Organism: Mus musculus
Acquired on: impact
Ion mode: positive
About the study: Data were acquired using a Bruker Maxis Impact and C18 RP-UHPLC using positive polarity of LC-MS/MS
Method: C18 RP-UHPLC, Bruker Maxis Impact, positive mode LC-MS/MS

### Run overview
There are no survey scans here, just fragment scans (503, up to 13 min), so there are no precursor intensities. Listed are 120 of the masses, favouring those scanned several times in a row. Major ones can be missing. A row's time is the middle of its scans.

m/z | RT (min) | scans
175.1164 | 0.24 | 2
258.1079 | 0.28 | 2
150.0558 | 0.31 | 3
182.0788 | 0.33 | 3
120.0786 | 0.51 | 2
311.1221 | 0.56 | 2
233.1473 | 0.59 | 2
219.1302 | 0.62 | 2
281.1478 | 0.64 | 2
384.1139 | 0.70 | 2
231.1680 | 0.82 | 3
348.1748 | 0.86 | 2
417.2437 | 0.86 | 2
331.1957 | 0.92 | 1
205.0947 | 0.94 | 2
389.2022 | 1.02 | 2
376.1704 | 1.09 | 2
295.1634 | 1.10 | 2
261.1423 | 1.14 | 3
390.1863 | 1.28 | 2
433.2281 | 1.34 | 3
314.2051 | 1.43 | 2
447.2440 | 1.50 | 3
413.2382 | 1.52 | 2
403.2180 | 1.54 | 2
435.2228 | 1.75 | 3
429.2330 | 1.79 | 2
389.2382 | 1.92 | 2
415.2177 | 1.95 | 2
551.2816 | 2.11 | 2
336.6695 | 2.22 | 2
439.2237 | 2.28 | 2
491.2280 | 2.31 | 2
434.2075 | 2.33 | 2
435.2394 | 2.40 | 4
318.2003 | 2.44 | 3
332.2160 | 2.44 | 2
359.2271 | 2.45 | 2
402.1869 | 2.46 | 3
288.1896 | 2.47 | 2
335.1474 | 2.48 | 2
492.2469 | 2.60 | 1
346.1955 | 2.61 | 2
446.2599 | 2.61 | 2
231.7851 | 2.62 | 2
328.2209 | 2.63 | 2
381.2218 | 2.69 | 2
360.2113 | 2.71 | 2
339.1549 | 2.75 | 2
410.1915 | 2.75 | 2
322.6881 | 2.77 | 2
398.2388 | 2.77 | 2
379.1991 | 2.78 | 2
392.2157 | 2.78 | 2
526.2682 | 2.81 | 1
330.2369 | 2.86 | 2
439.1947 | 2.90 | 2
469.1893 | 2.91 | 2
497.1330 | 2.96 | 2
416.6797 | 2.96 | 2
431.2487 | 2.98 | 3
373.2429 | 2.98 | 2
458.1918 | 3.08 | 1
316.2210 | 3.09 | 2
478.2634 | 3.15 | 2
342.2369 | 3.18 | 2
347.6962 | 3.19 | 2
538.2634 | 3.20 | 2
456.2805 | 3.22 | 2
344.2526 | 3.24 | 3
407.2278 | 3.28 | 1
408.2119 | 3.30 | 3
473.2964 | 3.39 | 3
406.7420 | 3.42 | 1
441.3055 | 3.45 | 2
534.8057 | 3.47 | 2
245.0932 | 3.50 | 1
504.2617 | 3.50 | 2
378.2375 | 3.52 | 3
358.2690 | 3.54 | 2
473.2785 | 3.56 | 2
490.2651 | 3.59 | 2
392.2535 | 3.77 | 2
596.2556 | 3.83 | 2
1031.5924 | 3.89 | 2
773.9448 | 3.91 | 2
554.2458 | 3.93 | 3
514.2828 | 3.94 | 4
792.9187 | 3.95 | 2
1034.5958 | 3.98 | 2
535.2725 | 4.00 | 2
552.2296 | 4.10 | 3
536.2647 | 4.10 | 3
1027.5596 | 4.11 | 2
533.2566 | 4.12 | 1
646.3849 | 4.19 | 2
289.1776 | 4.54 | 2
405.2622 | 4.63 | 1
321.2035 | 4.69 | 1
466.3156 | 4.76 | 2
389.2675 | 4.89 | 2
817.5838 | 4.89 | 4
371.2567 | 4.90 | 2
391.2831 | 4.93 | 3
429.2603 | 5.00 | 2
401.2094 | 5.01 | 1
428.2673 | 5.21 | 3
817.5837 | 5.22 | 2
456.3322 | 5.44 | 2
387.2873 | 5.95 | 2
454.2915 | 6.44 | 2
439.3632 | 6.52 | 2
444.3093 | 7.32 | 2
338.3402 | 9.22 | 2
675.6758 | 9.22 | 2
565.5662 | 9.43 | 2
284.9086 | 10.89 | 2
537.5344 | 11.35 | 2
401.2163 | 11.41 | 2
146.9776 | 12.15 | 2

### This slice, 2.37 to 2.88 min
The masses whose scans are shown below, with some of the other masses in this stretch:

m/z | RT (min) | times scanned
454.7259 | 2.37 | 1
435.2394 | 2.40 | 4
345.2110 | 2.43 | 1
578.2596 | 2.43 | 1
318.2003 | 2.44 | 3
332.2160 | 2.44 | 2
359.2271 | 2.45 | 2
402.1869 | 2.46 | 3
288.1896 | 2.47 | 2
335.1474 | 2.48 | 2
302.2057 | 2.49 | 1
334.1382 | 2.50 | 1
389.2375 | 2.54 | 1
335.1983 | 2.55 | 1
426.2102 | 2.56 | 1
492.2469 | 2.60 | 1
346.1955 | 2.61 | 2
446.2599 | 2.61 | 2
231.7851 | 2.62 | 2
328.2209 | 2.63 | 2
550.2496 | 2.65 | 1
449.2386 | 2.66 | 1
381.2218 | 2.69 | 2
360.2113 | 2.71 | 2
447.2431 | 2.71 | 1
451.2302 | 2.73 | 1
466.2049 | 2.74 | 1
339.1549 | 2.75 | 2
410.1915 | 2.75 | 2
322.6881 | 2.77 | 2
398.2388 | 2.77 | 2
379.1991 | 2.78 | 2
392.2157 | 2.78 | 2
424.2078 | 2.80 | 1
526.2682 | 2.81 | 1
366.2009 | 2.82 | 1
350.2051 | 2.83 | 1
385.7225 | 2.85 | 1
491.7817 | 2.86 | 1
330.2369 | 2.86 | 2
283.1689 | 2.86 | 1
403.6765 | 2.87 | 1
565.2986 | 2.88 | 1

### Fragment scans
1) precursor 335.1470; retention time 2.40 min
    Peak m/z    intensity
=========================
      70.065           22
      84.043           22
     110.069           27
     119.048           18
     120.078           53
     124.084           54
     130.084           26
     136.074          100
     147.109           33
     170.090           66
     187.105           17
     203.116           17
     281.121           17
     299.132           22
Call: By mass alone: 70.065 C4H8N+. Commonly read as 70.065 (proline immonium), though other structures fit.

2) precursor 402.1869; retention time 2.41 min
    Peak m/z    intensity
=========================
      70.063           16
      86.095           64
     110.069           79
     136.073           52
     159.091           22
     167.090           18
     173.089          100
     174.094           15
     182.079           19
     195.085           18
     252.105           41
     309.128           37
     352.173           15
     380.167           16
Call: Ranked ion formulas (unconfirmed): C17H28N3O8+, score 0.15. By mass alone: 86.095 C5H12N+, 70.063 C4H8N+. Commonly read as 86.095 (leucine or isoleucine immonium), 70.063 (proline immonium), though other structures fit.

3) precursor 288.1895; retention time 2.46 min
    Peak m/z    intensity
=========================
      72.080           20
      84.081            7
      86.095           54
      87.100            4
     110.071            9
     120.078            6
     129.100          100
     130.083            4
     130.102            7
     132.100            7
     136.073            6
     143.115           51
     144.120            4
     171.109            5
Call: Likely formula C13H25N3O4 ([M+H]+, ion C13H26N3O4+). (p = 0.97).
Ranked candidates for C13H25N3O4 [M+H]+: Gly-Ile-Val, CCC(C)C(NC(=O)CN)C(=O)NC(C(=O)O)C(C)C 0.07 | Gly-Val-Ile, CCC(C)C(NC(=O)C(NC(=O)CN)C(C)C)C(=O)O 0.06 | other 0.87
Peak assignments: 72.080: C4H10N+ | 84.081: C5H10N+ | 86.095: C5H12N+ | 110.071: C5H8N3+ | 129.100: C6H13N2O+ | 132.100: C6H14NO2+ | 143.115: C7H15N2O+ | 171.109: C8H15N2O2+

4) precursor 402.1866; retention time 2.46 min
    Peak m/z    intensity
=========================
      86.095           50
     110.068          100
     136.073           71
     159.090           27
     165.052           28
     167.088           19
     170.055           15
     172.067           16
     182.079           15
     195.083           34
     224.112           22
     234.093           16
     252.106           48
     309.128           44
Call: By mass alone: 86.095 C5H12N+. Commonly read as 86.095 (leucine or isoleucine immonium), though other structures fit.

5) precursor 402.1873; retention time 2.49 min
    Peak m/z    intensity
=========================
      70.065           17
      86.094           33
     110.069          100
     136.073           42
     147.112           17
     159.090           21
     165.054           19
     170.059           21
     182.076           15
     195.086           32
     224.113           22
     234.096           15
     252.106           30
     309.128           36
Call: By mass alone: 86.094 C5H12N+, 70.065 C4H8N+. Commonly read as 86.094 (leucine or isoleucine immonium), 70.065 (proline immonium), though other structures fit.

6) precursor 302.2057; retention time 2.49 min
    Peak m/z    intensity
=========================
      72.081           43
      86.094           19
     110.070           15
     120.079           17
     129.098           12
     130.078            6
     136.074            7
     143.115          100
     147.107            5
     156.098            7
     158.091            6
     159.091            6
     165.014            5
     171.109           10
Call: Likely formula C14H27N3O4 ([M+H]+, ion C14H28N3O4+). (p = 0.96).
Ranked candidates for C14H27N3O4 [M+H]+: Ala-Val-Leu, CC(C)CC(NC(=O)C(NC(=O)C(C)N)C(C)C)C(=O)O 0.19 | Ala-Val-Ile, CCC(C)C(NC(=O)C(NC(=O)C(C)N)C(C)C)C(=O)O 0.11 | other 0.70
Peak assignments: 72.081: C4H10N+ | 86.094: C5H12N+ | 110.070: C5H8N3+ | 143.115: C7H15N2O+ | 158.091: C6H12N3O2+ | 159.091: C10H11N2+

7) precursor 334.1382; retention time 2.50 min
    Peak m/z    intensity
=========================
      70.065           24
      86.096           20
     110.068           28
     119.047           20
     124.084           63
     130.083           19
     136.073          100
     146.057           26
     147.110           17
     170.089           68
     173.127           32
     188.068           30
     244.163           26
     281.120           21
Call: [M+H]+ of C16H19N3O5; probably Golotimod, NC(CCC(=O)NC(Cc1c[nH]c2ccccc12)C(=O)O)C(=O)O or a near isomer. (p = 0.70). Class: Carboxylic acids and derivatives.
Peak assignments: 70.065: C4H8N+ | 86.096: C5H12N+ | 119.047: C8H7O+ | 124.084: C6H10N3+ | 130.083: C6H12NO2+ | 147.110: C6H15N2O2+ | 188.068: C11H10NO2+

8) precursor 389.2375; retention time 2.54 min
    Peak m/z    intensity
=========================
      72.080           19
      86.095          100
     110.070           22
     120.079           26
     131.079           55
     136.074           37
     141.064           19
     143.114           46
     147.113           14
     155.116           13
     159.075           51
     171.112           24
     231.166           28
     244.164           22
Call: Likely formula C17H32N4O6 ([M+H]+, ion C17H33N4O6+). (p = 0.89).
Ranked candidates for C17H32N4O6 [M+H]+: CC(C)CC(NC(=O)C(NC(=O)CN)C(C)O)C(=O)NC(C(=O)O)C(C)C (in silico) 0.11 | CCC(C)C(NC(=O)C(NC(=O)CN)C(C)O)C(=O)NC(C(=O)O)C(C)C (in silico) 0.03 | other 0.86
Peak assignments: 72.080: C4H10N+ | 86.095: C5H12N+ | 110.070: C5H8N3+ | 131.079: C5H11N2O2+ | 141.064: C6H9N2O2+ | 147.113: C6H15N2O2+ | 155.116: C8H15N2O+ | 159.075: C6H11N2O3+ | 171.112: C8H15N2O2+ | 231.166: C11H23N2O3+ | 244.164: C11H22N3O3+

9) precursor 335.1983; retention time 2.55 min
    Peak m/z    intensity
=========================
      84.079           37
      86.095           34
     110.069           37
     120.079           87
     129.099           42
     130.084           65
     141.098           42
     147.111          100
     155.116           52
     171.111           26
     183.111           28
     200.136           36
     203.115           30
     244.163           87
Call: Ranked ion formulas (unconfirmed): C15H31N2O4S+, score 0.11. By mass alone: 86.095 C5H12N+, 84.079 C5H10N+. Commonly read as 86.095 (leucine or isoleucine immonium), 84.079 (lysine or pipecolate immonium), though other structures fit.

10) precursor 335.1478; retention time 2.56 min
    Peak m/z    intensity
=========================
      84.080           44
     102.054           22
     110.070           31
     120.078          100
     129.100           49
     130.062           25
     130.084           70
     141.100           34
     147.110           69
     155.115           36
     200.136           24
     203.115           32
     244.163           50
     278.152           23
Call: By mass alone: 147.110 C6H15N2O2+, 102.054 C4H8NO2+, 84.080 C5H10N+. Commonly read as 84.080 (lysine or pipecolate immonium), though other structures fit.

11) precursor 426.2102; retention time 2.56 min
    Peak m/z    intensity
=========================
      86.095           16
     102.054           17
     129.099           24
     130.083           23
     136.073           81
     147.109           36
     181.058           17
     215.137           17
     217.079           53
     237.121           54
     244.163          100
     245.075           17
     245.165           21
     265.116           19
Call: By mass alone: 102.054 C4H8NO2+, 86.095 C5H12N+. Commonly read as 86.095 (leucine or isoleucine immonium), though other structures fit.

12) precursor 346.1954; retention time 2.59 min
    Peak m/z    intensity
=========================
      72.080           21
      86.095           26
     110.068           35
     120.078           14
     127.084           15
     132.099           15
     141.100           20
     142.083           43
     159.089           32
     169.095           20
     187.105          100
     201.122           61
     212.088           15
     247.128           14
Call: Likely formula C15H27N3O6 ([M+H]+, ion C15H28N3O6+). (p = 0.77).
Ranked candidates for C15H27N3O6 [M+H]+: Asp-Val-Leu, CC(C)CC(NC(=O)C(NC(=O)C(N)CC(=O)O)C(C)C)C(=O)O 0.10 | Val-Asp-Ile, CCC(C)C(NC(=O)C(CC(=O)O)NC(=O)C(N)C(C)C)C(=O)O 0.08 | Val-Asp-Leu, CC(C)CC(NC(=O)C(CC(=O)O)NC(=O)C(N)C(C)C)C(=O)O 0.08 | Leu-Asp-Val, CC(C)CC(N)C(=O)NC(CC(=O)O)C(=O)NC(C(=O)O)C(C)C 0.07 | CCCC(N)C(=O)NC(CC(=O)O)C(=O)NC(CC(C)C)C(=O)O (in silico) 0.04 | other 0.63
Peak assignments: 72.080: C4H10N+ | 86.095: C5H12N+ | 110.068: C5H8N3+ | 127.084: C6H11N2O+ | 141.100: C7H13N2O+ | 159.089: C10H11N2+ | 169.095: C8H13N2O2+ | 187.105: C8H15N2O3+ | 201.122: C9H17N2O3+ | 212.088: C10H14NO4+ | 247.128: C10H19N2O5+ (loss of C5H9NO)

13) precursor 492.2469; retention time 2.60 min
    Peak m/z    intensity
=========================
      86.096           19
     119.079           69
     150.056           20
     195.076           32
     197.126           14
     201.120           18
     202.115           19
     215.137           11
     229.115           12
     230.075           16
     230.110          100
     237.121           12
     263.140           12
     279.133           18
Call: Likely formula C20H37N5O7S ([M+H]+, ion C20H38N5O7S+). This scan alone may not settle the call. (p = 0.82).
Peak assignments: 86.096: C5H12N+ | 150.056: C5H12NO2S+ | 197.126: C10H17N2O2+ | 201.120: C9H17N2O3+ | 202.115: C8H16N3O3+ | 215.137: C10H19N2O3+ | 229.115: C10H17N2O4+ | 230.075: C8H12N3O5+ | 230.110: C9H16N3O4+ | 237.121: C12H17N2O3+

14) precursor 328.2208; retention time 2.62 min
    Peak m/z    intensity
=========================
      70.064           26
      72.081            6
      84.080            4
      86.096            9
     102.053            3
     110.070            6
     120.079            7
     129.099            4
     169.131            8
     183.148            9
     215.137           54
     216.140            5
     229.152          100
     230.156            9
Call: [M+H]+ of C16H29N3O4; a weak lead is CCC(C)C(NC(=O)C1CCCN1C(=O)C(N)C(C)C)C(=O)O or something close to it. (p = 0.52).
Ranked candidates for C16H29N3O4 [M+H]+: CCC(C)C(NC(=O)C1CCCN1C(=O)C(N)C(C)C)C(=O)O 0.32 | Diprotin B, CC(C)CC(NC(=O)C1CCCN1C(=O)C(N)C(C)C)C(=O)O 0.21 | Ile-Pro-Val, CCC(C)C(N)C(=O)N1CCCC1C(=O)NC(C(=O)O)C(C)C 0.04 | other 0.43
Peak assignments: 70.064: C4H8N+ | 72.081: C4H10N+ | 86.096: C5H12N+ | 110.070: C5H8N3+ | 129.099: C6H13N2O+ | 169.131: C9H17N2O+ | 183.148: C10H19N2O+ | 215.137: C10H19N2O3+ | 229.152: C11H21N2O3+ (loss of C5H9NO)

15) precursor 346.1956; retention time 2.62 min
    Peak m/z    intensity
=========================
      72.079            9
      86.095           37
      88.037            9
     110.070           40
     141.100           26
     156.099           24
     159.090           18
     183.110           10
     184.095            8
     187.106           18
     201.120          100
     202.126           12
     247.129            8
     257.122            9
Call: Likely formula C15H27N3O6 ([M+H]+, ion C15H28N3O6+). (p = 0.94).
Ranked candidates for C15H27N3O6 [M+H]+: Asp-Ile-Val, CCC(C)C(NC(=O)C(N)CC(=O)O)C(=O)NC(C(=O)O)C(C)C 0.15 | Asp-Leu-Val, CC(C)CC(NC(=O)C(N)CC(=O)O)C(=O)NC(C(=O)O)C(C)C 0.12 | other 0.73
Peak assignments: 72.079: C4H10N+ | 86.095: C5H12N+ | 88.037: C3H6NO2+ | 110.070: C5H8N3+ | 141.100: C7H13N2O+ | 156.099: C8H14NO2+ | 159.090: C10H11N2+ | 183.110: C9H15N2O2+ | 184.095: C9H14NO3+ | 187.106: C8H15N2O3+ | 201.120: C9H17N2O3+

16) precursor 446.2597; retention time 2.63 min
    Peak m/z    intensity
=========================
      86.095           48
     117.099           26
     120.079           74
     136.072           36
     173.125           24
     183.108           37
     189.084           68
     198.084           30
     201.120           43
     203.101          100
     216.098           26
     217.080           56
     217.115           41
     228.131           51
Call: Best ion formula, uncertain: C19H36N5O7+. (p = 0.55).
Peak assignments: 86.095: C5H12N+ | 183.108: C4H15N4O4+ | 189.084: C7H13N2O4+ | 198.084: C8H12N3O3+ | 201.120: C9H17N2O3+ | 203.101: C8H15N2O4+ | 217.080: C8H13N2O5+ | 228.131: C10H18N3O3+

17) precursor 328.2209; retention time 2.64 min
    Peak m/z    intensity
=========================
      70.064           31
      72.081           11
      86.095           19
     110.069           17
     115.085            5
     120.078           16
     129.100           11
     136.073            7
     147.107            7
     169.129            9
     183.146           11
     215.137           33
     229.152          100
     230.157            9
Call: [M+H]+ of C16H29N3O4; a weak lead is CCC(C)C(NC(=O)C1CCCN1C(=O)C(N)C(C)C)C(=O)O or something close to it. (p = 0.52).
Ranked candidates for C16H29N3O4 [M+H]+: CCC(C)C(NC(=O)C1CCCN1C(=O)C(N)C(C)C)C(=O)O 0.32 | Diprotin B, CC(C)CC(NC(=O)C1CCCN1C(=O)C(N)C(C)C)C(=O)O 0.21 | Ile-Pro-Val, CCC(C)C(N)C(=O)N1CCCC1C(=O)NC(C(=O)O)C(C)C 0.04 | other 0.43
Peak assignments: 70.064: C4H8N+ | 72.081: C4H10N+ | 86.095: C5H12N+ | 110.069: C5H8N3+ | 115.085: C5H11N2O+ | 129.100: C6H13N2O+ | 183.146: C10H19N2O+ | 215.137: C10H19N2O3+ | 229.152: C11H21N2O3+ (loss of C5H9NO)

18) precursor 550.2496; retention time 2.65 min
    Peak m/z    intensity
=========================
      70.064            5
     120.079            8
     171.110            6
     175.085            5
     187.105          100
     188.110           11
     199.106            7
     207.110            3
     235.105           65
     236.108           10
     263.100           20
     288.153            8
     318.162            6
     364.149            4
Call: Likely formula C25H35N5O9 ([M+H]+, ion C25H36N5O9+). (p = 0.97). Class: Polypeptides.
Ranked candidates for C25H35N5O9 [M+H]+: CC(NC(=O)C1CCCN1C(=O)C(NC(=O)C(Cc1ccccc1)NC(=O)C(N)CC(=O)O)C(C)O)C(=O)O (in silico) 0.21 | other 0.79
Peak assignments: 70.064: C4H8N+ | 171.110: C8H15N2O2+ | 175.085: C10H11N2O+ | 187.105: C8H15N2O3+ | 199.106: C9H15N2O3+ | 235.105: C12H15N2O3+ | 263.100: C13H15N2O4+ | 288.153: C12H22N3O5+ | 318.162: C13H24N3O6+

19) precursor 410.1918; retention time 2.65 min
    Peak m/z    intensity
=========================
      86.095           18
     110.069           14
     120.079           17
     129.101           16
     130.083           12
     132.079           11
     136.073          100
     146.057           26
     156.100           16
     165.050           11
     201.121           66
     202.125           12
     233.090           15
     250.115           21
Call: Likely formula C19H27N3O7 ([M+H]+, ion C19H28N3O7+). (p = 0.90). Class: Polypeptides.
Peak assignments: 86.095: C5H12N+ | 110.069: C5H8N3+ | 129.101: C6H13N2O+ | 132.079: C9H10N+ | 146.057: C9H8NO+ | 156.100: C8H14NO2+ | 165.050: C4H9N2O5+ | 201.121: C9H17N2O3+ | 233.090: C12H13N2O3+ | 250.115: C12H16N3O3+

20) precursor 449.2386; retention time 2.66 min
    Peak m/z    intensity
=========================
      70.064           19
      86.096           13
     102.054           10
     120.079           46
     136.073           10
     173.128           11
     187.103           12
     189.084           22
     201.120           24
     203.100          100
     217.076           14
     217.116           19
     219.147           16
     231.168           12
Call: Likely formula C22H32N4O6 ([M+H]+, ion C22H33N4O6+). (p = 0.93).
Ranked candidates for C22H32N4O6 [M+H]+: CC(C)C(N)C(=O)NC(Cc1ccccc1)C(=O)N1CCCC1C(=O)NC(CO)C(=O)O (in silico) 0.08 | CC(C)C(NC(=O)C(N)Cc1ccccc1)C(=O)N1CCCC1C(=O)NC(CO)C(=O)O (in silico) 0.07 | other 0.85
Peak assignments: 70.064: C4H8N+ | 86.096: C5H12N+ | 102.054: C4H8NO2+ | 173.128: C8H17N2O2+ | 189.084: C7H13N2O4+ | 201.120: C9H17N2O3+ | 203.100: C8H15N2O4+ | 217.116: C9H17N2O4+ | 219.147: C13H19N2O+ | 231.168: C11H23N2O3+

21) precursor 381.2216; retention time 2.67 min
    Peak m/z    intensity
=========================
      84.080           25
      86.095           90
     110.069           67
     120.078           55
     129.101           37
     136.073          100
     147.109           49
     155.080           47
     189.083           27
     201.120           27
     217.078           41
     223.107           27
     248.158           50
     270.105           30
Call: By mass alone: 86.095 C5H12N+, 84.080 C5H10N+. Commonly read as 86.095 (leucine or isoleucine immonium), 84.080 (lysine or pipecolate immonium), though other structures fit.

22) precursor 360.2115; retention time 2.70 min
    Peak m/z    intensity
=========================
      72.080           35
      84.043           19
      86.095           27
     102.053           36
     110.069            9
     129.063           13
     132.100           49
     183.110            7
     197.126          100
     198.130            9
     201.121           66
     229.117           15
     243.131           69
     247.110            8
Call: Likely formula C16H29N3O6 ([M+H]+, ion C16H30N3O6+). (p = 0.99).
Ranked candidates for C16H29N3O6 [M+H]+: Val-Glu-Leu, CC(C)CC(NC(=O)C(CCC(=O)O)NC(=O)C(N)C(C)C)C(=O)O 0.11 | Glu-Leu-Val, CC(C)CC(NC(=O)C(N)CCC(=O)O)C(=O)NC(C(=O)O)C(C)C 0.06 | Val-Glu-Ile, CCC(C)C(NC(=O)C(CCC(=O)O)NC(=O)C(N)C(C)C)C(=O)O 0.06 | Glu-Val-Leu, CC(C)CC(NC(=O)C(NC(=O)C(N)CCC(=O)O)C(C)C)C(=O)O 0.04 | Glu-Ile-Val, CCC(C)C(NC(=O)C(N)CCC(=O)O)C(=O)NC(C(=O)O)C(C)C 0.03 | other 0.70
Peak assignments: 72.080: C4H10N+ | 84.043: C4H6NO+ | 86.095: C5H12N+ | 102.053: C4H8NO2+ | 110.069: C5H8N3+ | 129.063: C5H9N2O2+ | 132.100: C6H14NO2+ | 183.110: C9H15N2O2+ | 197.126: C10H17N2O2+ | 201.121: C9H17N2O3+ | 229.117: C10H17N2O4+ | 243.131: C11H19N2O4+

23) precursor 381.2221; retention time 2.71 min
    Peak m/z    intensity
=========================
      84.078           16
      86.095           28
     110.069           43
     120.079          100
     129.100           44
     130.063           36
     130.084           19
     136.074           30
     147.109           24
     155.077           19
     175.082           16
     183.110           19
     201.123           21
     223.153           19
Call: By mass alone: 86.095 C5H12N+. Commonly read as 86.095 (leucine or isoleucine immonium), though other structures fit.

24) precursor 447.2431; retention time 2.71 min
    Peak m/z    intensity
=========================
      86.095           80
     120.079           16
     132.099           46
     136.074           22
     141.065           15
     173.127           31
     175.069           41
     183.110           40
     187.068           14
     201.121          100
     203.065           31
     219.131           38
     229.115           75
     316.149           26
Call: Likely formula C19H34N4O8 ([M+H]+, ion C19H35N4O8+). (p = 0.98). Class: Polypeptides.
Peak assignments: 86.095: C5H12N+ | 141.065: C6H9N2O2+ | 173.127: C8H17N2O2+ | 175.069: C6H11N2O4+ | 183.110: C9H15N2O2+ | 187.068: C7H11N2O4+ | 201.121: C9H17N2O3+ | 203.065: C7H11N2O5+ | 219.131: C9H19N2O4+ | 229.115: C10H17N2O4+

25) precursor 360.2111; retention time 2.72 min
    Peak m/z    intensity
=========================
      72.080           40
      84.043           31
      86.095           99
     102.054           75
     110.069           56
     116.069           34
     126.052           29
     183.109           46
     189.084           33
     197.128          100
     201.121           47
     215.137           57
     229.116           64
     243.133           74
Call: Likely formula C16H29N3O6 ([M+H]+, ion C16H30N3O6+). (p = 0.95).
Ranked candidates for C16H29N3O6 [M+H]+: Val-Glu-Leu, CC(C)CC(NC(=O)C(CCC(=O)O)NC(=O)C(N)C(C)C)C(=O)O 0.11 | Glu-Leu-Val, CC(C)CC(NC(=O)C(N)CCC(=O)O)C(=O)NC(C(=O)O)C(C)C 0.06 | Val-Glu-Ile, CCC(C)C(NC(=O)C(CCC(=O)O)NC(=O)C(N)C(C)C)C(=O)O 0.06 | Glu-Val-Leu, CC(C)CC(NC(=O)C(NC(=O)C(N)CCC(=O)O)C(C)C)C(=O)O 0.04 | Glu-Ile-Val, CCC(C)C(NC(=O)C(N)CCC(=O)O)C(=O)NC(C(=O)O)C(C)C 0.03 | other 0.70
Peak assignments: 72.080: C4H10N+ | 84.043: C4H6NO+ | 86.095: C5H12N+ | 102.054: C4H8NO2+ | 110.069: C5H8N3+ | 116.069: C5H10NO2+ | 126.052: C6H8NO2+ | 189.084: C7H13N2O4+ | 197.128: C10H17N2O2+ | 201.121: C9H17N2O3+ | 215.137: C10H19N2O3+ | 229.116: C10H17N2O4+ | 243.133: C11H19N2O4+

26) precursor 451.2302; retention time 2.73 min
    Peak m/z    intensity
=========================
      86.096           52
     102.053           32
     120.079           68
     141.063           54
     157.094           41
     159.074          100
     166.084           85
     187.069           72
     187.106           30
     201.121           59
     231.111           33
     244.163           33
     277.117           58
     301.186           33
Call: By mass alone: 102.053 C4H8NO2+, 86.096 C5H12N+. Commonly read as 86.096 (leucine or isoleucine immonium), though other structures fit.

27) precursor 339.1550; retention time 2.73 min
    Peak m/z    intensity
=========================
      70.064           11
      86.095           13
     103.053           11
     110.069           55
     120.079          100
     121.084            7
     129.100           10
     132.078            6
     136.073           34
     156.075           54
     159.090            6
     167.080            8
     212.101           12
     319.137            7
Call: By mass alone: 103.053 C8H7+, 86.095 C5H12N+, 70.064 C4H8N+.

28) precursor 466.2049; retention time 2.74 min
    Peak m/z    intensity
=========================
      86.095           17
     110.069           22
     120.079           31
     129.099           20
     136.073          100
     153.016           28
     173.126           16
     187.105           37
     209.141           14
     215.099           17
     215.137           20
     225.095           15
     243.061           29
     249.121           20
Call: By mass alone: 86.095 C5H12N+. Commonly read as 86.095 (leucine or isoleucine immonium), though other structures fit.

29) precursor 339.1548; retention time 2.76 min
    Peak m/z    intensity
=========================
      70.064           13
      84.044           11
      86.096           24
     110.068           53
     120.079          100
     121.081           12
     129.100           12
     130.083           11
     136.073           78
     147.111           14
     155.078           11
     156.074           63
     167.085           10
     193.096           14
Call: Precursor loses C6H10O4 to 193.096. By mass alone: 86.096 C5H12N+, 84.044 C4H6NO+, 70.064 C4H8N+. Commonly read as 86.096 (leucine or isoleucine immonium), though other structures fit.

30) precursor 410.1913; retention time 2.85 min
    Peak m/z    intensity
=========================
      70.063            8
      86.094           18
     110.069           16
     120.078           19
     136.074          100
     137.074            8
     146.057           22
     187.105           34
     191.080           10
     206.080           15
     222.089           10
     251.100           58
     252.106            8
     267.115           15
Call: [M+H]+ of C19H27N3O7; a weak lead is Asp-Tyr-Ile, CCC(C)C(NC(=O)C(Cc1ccc(O)cc1)NC(=O)C(N)CC(=O)O)C(=O)O or something close to it. (p = 0.51).
Ranked candidates for C19H27N3O7 [M+H]+: Asp-Tyr-Ile, CCC(C)C(NC(=O)C(Cc1ccc(O)cc1)NC(=O)C(N)CC(=O)O)C(=O)O 0.13 | Asp-Tyr-Leu, CC(C)CC(NC(=O)C(Cc1ccc(O)cc1)NC(=O)C(N)CC(=O)O)C(=O)O 0.05 | other 0.82
Peak assignments: 70.063: C4H8N+ | 86.094: C5H12N+ | 110.069: C5H8N3+ | 146.057: C9H8NO+ | 187.105: C8H15N2O3+ | 191.080: C10H11N2O2+ | 206.080: C11H12NO3+ | 222.089: C15H12NO+ | 251.100: C12H15N2O4+ | 267.115: C9H19N2O7+

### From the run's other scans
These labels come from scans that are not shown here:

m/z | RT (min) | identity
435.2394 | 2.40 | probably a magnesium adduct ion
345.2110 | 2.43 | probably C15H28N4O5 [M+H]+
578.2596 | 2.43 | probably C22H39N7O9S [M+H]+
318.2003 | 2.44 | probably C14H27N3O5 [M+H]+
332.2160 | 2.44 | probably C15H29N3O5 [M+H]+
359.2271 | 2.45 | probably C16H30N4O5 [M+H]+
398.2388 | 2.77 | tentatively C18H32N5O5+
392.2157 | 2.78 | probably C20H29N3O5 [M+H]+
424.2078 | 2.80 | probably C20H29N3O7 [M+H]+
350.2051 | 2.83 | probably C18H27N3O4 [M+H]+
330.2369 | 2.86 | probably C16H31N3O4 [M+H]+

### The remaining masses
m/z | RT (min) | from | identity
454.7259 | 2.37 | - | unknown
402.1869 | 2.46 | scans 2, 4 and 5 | unknown
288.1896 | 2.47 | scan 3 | probably C13H25N3O4 [M+H]+
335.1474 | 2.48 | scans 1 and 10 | unknown
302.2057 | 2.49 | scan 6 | probably C14H27N3O4 [M+H]+
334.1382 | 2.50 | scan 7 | likely Golotimod or an isomer, C16H19N3O5 [M+H]+
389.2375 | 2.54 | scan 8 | probably C17H32N4O6 [M+H]+
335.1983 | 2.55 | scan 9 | unknown
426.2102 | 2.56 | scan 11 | unknown
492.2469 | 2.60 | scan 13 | probably C20H37N5O7S [M+H]+
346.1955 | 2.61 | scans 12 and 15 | probably C15H27N3O6 [M+H]+
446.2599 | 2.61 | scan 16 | tentatively C19H36N5O7+
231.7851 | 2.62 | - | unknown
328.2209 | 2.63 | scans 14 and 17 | tentatively CCC(C)C(NC(=O)C1CCCN1C(=O)C(N)C(C)C)C(=O)O or an isomer, C16H29N3O4 [M+H]+
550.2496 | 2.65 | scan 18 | probably C25H35N5O9 [M+H]+
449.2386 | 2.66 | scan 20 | probably C22H32N4O6 [M+H]+
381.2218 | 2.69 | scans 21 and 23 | unknown
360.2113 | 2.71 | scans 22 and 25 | probably C16H29N3O6 [M+H]+
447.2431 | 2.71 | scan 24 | probably C19H34N4O8 [M+H]+
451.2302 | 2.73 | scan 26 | unknown
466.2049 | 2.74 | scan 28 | unknown
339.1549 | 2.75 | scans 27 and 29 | unknown
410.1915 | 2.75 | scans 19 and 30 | tentatively Asp-Tyr-Ile or an isomer, C19H27N3O7 [M+H]+
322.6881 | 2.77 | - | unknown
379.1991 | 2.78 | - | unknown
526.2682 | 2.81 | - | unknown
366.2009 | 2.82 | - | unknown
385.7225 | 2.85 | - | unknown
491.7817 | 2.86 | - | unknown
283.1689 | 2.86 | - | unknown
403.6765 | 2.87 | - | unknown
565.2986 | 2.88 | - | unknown